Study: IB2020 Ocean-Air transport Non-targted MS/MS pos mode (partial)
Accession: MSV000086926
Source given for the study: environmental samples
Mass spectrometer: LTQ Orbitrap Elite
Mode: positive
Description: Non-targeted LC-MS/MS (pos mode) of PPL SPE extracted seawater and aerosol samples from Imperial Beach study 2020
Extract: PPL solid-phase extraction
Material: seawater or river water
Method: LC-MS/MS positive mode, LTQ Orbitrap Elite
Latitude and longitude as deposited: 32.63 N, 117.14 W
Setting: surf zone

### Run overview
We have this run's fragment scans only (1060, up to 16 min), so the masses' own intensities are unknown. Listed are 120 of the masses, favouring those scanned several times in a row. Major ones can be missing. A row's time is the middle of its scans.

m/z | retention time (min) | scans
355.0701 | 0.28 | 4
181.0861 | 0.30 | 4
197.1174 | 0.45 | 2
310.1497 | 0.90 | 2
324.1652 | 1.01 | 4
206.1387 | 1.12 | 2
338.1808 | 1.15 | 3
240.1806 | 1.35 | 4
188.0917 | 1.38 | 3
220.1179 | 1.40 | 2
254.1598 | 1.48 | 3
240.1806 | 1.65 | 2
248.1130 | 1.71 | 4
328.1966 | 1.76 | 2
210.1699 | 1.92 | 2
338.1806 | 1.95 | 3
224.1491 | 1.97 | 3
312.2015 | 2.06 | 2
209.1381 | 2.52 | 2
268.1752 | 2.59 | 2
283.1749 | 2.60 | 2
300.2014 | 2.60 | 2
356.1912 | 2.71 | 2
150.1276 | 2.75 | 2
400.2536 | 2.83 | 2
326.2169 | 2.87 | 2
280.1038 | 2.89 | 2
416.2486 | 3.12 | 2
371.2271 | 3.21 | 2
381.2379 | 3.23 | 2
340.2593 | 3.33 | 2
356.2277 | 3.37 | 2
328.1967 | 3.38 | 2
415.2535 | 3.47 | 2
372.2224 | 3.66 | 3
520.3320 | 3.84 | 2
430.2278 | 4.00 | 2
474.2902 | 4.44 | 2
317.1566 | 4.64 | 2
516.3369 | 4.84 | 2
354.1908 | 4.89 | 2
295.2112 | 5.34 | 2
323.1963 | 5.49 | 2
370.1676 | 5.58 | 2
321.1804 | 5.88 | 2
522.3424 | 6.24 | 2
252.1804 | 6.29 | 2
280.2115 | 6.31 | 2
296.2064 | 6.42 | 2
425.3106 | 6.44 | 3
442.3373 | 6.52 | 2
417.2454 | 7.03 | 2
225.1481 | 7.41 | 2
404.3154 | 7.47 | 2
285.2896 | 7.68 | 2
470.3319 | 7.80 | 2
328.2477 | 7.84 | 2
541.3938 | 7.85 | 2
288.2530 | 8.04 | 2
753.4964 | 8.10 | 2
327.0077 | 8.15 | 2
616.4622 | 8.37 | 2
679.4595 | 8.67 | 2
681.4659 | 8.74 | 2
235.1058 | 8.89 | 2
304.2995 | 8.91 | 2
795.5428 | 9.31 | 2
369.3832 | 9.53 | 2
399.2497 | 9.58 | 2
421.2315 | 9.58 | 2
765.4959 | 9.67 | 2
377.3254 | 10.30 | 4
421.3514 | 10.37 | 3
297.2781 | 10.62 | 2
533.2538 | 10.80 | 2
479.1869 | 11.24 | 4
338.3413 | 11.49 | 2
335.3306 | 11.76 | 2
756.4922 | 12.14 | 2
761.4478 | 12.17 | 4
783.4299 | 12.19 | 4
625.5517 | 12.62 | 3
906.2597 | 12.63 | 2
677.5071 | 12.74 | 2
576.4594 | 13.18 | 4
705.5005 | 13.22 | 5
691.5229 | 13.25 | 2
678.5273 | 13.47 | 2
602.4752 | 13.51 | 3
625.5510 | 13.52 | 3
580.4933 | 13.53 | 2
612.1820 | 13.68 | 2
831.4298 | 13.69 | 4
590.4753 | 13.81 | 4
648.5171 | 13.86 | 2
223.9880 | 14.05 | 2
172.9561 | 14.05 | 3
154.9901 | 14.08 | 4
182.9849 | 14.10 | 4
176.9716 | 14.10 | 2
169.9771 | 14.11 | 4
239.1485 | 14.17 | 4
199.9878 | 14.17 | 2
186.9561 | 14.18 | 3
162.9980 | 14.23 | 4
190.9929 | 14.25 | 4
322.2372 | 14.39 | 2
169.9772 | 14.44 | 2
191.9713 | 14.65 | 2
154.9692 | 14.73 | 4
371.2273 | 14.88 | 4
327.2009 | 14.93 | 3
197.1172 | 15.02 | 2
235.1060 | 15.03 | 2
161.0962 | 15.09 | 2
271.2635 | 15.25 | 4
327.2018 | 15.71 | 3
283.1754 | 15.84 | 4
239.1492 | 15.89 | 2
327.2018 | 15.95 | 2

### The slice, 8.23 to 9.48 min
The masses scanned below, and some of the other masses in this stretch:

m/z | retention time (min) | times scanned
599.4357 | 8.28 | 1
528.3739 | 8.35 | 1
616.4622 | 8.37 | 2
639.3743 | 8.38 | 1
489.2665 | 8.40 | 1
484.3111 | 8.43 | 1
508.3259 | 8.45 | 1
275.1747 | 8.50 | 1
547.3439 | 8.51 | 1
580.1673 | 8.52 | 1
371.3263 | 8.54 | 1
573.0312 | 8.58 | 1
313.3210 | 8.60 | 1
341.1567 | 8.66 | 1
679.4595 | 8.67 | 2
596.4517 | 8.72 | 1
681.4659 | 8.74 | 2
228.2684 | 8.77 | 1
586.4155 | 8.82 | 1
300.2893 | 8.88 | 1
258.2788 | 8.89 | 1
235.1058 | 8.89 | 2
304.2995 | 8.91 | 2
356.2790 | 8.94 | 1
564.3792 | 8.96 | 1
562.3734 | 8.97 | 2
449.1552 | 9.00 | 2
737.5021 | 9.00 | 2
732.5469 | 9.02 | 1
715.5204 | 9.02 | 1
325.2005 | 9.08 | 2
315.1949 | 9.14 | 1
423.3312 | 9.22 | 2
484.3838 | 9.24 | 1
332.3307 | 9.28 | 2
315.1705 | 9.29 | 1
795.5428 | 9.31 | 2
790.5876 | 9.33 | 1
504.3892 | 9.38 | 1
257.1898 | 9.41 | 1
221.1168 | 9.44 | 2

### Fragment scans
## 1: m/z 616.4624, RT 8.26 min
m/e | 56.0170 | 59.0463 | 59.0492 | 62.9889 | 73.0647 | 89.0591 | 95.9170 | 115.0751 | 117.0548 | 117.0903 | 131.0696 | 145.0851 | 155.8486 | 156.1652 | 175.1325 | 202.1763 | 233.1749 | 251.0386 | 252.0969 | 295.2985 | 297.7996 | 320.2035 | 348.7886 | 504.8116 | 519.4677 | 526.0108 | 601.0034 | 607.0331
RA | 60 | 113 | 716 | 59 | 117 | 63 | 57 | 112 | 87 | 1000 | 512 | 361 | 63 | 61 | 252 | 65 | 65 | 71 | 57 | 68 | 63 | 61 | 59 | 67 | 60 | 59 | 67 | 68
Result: Ion formula probably C30H66NO11+. Confidence 0.60.
Peaks:
- 59.0492: C3H7O+
- 73.0647: C4H9O+
- 89.0591: C4H9O2+
- 115.0751: C6H11O2+
- 117.0548: C5H9O3+
- 117.0903: C6H13O2+
- 131.0696: C6H11O3+
- 145.0851: C7H13O3+
- 175.1325: C9H19O3+
- 295.2985: C20H39O+
Chance of each structure for C30H62O11 [M+NH4]+:
- PPG (10), CC(O)COC(C)COC(C)COC(C)COC(C)COC(C)COC(C)COC(C)COC(C)COC(C)CO (0.14)
- CCCCCCCCCCOCCOCCOCCOCCOCCOCCOCCOCCOCCOCCO (0.04)
- none of these (0.82)

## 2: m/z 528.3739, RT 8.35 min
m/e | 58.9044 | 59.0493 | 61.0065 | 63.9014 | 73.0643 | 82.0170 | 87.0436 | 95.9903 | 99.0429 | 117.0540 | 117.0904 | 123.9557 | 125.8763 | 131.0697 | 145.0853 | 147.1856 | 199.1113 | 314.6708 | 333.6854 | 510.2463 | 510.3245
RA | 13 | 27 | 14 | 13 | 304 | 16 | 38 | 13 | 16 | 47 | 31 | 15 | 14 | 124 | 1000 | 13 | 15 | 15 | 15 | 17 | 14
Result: Likely formula C25H50O10 ([M+NH4]+, ion C25H54NO10+). Confidence 0.81.
Peaks:
- 73.0643: C4H9O+
- 117.0540: C5H9O3+
- 131.0697: C6H11O3+
- 145.0853: C7H13O3+

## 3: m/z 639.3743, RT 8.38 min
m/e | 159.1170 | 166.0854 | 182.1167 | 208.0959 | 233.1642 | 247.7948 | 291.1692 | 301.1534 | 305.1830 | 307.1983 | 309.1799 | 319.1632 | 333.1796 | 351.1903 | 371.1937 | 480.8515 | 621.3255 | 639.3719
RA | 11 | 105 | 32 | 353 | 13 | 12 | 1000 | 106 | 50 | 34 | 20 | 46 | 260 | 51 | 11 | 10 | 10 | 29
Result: Candidate ion formulas, none certain: C35H51N4O7+ 0.12. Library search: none.

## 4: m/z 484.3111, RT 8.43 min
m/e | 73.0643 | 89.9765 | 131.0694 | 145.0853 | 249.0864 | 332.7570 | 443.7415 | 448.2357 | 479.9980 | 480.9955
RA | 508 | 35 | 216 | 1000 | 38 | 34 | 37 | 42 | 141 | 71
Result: Likely formula C22H42O10 ([M+NH4]+, ion C22H46NO10+). Confidence 0.90.
Peaks:
- 73.0643: C4H9O+
- 131.0694: C6H11O3+
- 145.0853: C7H13O3+

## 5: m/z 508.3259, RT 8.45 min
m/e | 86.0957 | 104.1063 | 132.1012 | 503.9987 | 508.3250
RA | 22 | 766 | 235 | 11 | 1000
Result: Likely CCC=CCC=CCC=CCC=CCC=CCC(=O)OCC(O)COC(OCC[N+](C)(C)C)C(=O)[O-] or a close isomer (C28H45NO7, [M+H]+). Confidence 0.71.
Peaks:
- 104.1063: C5H14NO+
- 132.1012: C6H14NO2+
- 508.3250: C28H46NO7+ (precursor)

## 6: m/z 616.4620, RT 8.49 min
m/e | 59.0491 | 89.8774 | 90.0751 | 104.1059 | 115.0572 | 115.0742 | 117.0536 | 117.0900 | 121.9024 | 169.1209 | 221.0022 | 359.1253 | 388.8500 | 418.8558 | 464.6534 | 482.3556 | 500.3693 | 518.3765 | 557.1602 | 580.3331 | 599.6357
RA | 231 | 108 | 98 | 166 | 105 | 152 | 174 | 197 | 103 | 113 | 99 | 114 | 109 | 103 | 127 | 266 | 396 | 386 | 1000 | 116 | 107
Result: Ion formula C30H66NO11+; adduct and structure open. A better scan would help confirm this.

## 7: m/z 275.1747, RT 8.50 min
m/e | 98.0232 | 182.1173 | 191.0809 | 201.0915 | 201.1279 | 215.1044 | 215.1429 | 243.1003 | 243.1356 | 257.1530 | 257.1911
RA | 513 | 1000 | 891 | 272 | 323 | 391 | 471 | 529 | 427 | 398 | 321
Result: Likely formula C16H22N2O2 ([M+H]+, ion C16H23N2O2+). A better scan would help confirm this. Confidence 0.75.
Peaks:
- 98.0232: C4H4NO2+
- 182.1173: C10H16NO2+
- 191.0809: C10H11N2O2+
- 215.1429: C15H19O+

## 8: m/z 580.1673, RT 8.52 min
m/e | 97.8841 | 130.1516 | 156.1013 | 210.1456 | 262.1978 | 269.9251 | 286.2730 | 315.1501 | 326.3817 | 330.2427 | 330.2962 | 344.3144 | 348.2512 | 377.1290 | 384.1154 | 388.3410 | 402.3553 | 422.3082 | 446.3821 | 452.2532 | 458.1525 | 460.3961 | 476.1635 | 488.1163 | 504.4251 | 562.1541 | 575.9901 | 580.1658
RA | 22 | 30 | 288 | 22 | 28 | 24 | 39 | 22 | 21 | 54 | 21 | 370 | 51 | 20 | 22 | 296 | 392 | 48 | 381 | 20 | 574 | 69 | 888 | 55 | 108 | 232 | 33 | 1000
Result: Neutral losses: H2O to 562.1541. By mass alone: 156.1013 C8H14NO2+. No confident formula. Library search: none.

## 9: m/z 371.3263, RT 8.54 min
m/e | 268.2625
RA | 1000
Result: Ion formula C21H43N2O3+; adduct and structure open. A better scan would help confirm this. Confidence 0.97.
Peaks:
- 268.2625: C17H34NO+

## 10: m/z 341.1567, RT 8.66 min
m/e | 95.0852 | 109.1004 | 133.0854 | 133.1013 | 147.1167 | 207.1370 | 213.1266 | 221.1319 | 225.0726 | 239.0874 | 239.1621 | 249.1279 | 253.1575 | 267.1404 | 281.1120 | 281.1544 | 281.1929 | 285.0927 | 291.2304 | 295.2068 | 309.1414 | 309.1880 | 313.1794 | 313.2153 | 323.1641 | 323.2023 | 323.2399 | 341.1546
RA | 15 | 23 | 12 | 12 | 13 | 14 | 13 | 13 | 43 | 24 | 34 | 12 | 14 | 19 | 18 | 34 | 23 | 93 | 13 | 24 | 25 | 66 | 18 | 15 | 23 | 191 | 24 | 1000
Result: Neutral losses: C4H8 to 285.0927. By mass alone: 147.1167 C11H15+, 133.0854 C6H13O3+, 109.1004 C8H13+, 95.0852 C7H11+. No confident formula. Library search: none.

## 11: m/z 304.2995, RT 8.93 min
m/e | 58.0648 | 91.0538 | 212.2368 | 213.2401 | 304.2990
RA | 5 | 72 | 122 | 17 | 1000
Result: Benzododecinium, CCCCCCCCCCCC[N+](C)(C)Cc1ccccc1 or a close isomer (C21H38N, [M]+). Confidence 0.97.
Peaks:
- 58.0648: C3H8N+
- 91.0538: C7H7+
- 212.2368: C14H30N+
- 304.2990: C21H38N+ (precursor)

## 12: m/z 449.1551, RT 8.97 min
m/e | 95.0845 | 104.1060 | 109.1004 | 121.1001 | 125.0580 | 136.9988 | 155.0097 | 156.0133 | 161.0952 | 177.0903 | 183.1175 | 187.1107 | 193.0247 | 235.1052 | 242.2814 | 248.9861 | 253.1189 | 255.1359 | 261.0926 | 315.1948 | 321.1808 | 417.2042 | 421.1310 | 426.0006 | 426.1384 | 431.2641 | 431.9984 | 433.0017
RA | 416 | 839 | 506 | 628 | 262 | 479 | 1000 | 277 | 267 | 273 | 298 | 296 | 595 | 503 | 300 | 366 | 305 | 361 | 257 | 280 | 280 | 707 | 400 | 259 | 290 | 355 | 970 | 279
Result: By mass alone: 121.1001 C9H13+, 109.1004 C8H13+, 104.1060 C5H14NO+, 95.0845 C7H11+. Possible markers: 104.1060 (choline). No confident formula. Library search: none.

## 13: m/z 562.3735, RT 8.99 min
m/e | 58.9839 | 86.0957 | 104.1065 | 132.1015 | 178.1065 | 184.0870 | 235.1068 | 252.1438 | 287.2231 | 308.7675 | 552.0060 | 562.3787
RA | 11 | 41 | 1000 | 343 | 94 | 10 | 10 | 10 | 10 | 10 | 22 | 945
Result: Candidate ion formulas, none certain: C32H52NO7+ 0.80. Under C32H52NO7+: assigned ions: 178.1065 C7H16NO4+, 132.1015 C6H14NO2+, 104.1065 C5H14NO+, 86.0957 C5H12N+. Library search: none.

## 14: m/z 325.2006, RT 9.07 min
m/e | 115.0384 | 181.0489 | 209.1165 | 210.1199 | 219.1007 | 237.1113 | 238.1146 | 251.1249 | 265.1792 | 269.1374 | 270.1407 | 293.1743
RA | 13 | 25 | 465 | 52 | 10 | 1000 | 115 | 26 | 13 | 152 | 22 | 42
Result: Likely formula C18H28O5 ([M+H]+, ion C18H29O5+). Confidence 0.82.
Peaks:
- 209.1165: C12H17O3+
- 237.1113: C13H17O4+
- 269.1374: C14H21O5+
- 293.1743: C17H25O4+

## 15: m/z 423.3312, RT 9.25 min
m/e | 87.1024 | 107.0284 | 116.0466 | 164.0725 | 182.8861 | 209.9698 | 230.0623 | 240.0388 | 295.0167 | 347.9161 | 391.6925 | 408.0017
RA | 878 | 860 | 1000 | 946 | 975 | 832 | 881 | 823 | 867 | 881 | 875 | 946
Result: Ion formula C22H47O7+; adduct and structure open. A better scan would help confirm this.

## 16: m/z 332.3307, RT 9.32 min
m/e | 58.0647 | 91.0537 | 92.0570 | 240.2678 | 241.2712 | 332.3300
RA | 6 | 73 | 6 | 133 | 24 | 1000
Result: Benzyl-dimethyl-tetradecylammonium, CCCCCCCCCCCCCC[N+](C)(C)Cc1ccccc1 or a close isomer (C23H42N, [M]+). Confidence 0.96. Likely class: Benzene and substituted derivatives.
Peaks:
- 58.0647: C3H8N+
- 91.0537: C7H7+
- 240.2678: C16H34N+
- 332.3300: C23H42N+ (precursor)

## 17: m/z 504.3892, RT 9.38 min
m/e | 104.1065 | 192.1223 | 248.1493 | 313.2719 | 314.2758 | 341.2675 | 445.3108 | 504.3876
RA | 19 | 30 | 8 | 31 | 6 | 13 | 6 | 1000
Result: Candidate ion formulas, none certain: C27H54NO7+ 0.72. Under C27H54NO7+: assigned ions: 341.2675 C20H37O4+, 313.2719 C19H37O3+, 192.1223 C8H18NO4+. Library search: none.

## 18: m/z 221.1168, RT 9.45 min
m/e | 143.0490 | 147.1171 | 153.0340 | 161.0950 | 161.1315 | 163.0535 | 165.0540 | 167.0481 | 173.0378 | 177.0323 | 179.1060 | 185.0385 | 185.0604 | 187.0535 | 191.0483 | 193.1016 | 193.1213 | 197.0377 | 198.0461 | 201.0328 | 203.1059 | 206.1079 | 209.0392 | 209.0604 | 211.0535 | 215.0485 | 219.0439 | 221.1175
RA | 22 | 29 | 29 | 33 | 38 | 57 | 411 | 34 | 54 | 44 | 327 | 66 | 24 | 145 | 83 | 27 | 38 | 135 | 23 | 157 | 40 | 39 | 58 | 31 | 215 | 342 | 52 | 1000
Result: Ion formula C13H17O3+; adduct and structure open.

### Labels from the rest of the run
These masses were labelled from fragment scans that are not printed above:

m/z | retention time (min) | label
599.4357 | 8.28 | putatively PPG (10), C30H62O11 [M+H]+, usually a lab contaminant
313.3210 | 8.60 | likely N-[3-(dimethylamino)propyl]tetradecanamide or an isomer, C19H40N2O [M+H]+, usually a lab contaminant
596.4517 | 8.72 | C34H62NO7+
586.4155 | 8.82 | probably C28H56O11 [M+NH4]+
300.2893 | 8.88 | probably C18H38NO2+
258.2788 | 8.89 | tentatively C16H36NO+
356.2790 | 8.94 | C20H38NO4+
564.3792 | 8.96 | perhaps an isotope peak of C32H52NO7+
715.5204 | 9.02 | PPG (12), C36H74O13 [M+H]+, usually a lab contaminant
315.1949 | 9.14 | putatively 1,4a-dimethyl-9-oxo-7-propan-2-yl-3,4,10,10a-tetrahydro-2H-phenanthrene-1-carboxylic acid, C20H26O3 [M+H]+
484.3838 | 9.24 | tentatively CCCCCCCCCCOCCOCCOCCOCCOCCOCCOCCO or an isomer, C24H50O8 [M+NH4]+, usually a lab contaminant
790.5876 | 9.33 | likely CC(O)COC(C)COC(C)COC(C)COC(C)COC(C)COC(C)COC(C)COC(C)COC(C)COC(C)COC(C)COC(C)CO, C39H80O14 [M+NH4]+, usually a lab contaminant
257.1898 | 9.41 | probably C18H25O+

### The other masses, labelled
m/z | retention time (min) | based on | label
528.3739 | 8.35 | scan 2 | probably C25H50O10 [M+NH4]+
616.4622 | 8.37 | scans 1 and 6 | tentatively C30H66NO11+
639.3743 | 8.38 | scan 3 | unlabelled
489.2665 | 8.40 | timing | probably [M+Na]+ of the molecule that gives 484.3111 (C22H42O10)
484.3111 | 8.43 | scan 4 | probably C22H42O10 [M+NH4]+
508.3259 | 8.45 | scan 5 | likely CCC=CCC=CCC=CCC=CCC=CCC(=O)OCC(O)COC(OCC[N+](C)(C)C)C(=O)[O-] or an isomer, C28H45NO7 [M+H]+
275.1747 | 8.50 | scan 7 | probably C16H22N2O2 [M+H]+
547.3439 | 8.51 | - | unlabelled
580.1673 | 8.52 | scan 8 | unlabelled
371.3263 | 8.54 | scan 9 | probably C21H43N2O3+
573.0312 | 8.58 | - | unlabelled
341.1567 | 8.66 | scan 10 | unlabelled
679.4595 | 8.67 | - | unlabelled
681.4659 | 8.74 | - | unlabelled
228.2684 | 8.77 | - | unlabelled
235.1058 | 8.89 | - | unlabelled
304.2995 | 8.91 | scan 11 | Benzododecinium or an isomer, C21H38N [M]+, usually a lab contaminant
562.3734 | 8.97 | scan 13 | unlabelled
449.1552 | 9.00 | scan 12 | unlabelled
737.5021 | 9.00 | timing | probably [M+Na]+ of the molecule that gives 715.5204 (PPG (12)), usually a lab contaminant
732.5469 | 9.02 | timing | probably [M+NH4]+ of the molecule that gives 715.5204 (PPG (12)), usually a lab contaminant
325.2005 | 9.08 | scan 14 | probably C18H28O5 [M+H]+
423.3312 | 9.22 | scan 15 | probably C22H47O7+
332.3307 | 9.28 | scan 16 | Benzyl-dimethyl-tetradecylammonium or an isomer, C23H42N [M]+, usually a lab contaminant
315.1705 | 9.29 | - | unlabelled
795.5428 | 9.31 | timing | probably [M+Na]+ of the molecule that gives 790.5876 (C39H80O14), usually a lab contaminant
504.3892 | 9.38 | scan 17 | unlabelled
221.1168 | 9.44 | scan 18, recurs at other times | probably C13H17O3+ (perhaps background, or a peak's tail)

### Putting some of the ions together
- At 8.43 min, 2 masses probably come from one molecule, C22H42O10: 484.3111 [M+NH4]+ and 489.2665 [M+Na]+.
- At 9.02 min, 3 masses probably come from one molecule, PPG (12) (C36H74O13), usually a lab contaminant: 715.5204 [M+H]+, 737.5021 [M+Na]+ and 732.5469 [M+NH4]+.
- At 9.33 min, 2 masses probably come from one molecule, likely CC(O)COC(C)COC(C)COC(C)COC(C)COC(C)COC(C)COC(C)COC(C)COC(C)COC(C)COC(C)COC(C)CO (C39H80O14), usually a lab contaminant: 790.5876 [M+NH4]+ and 795.5428 [M+Na]+.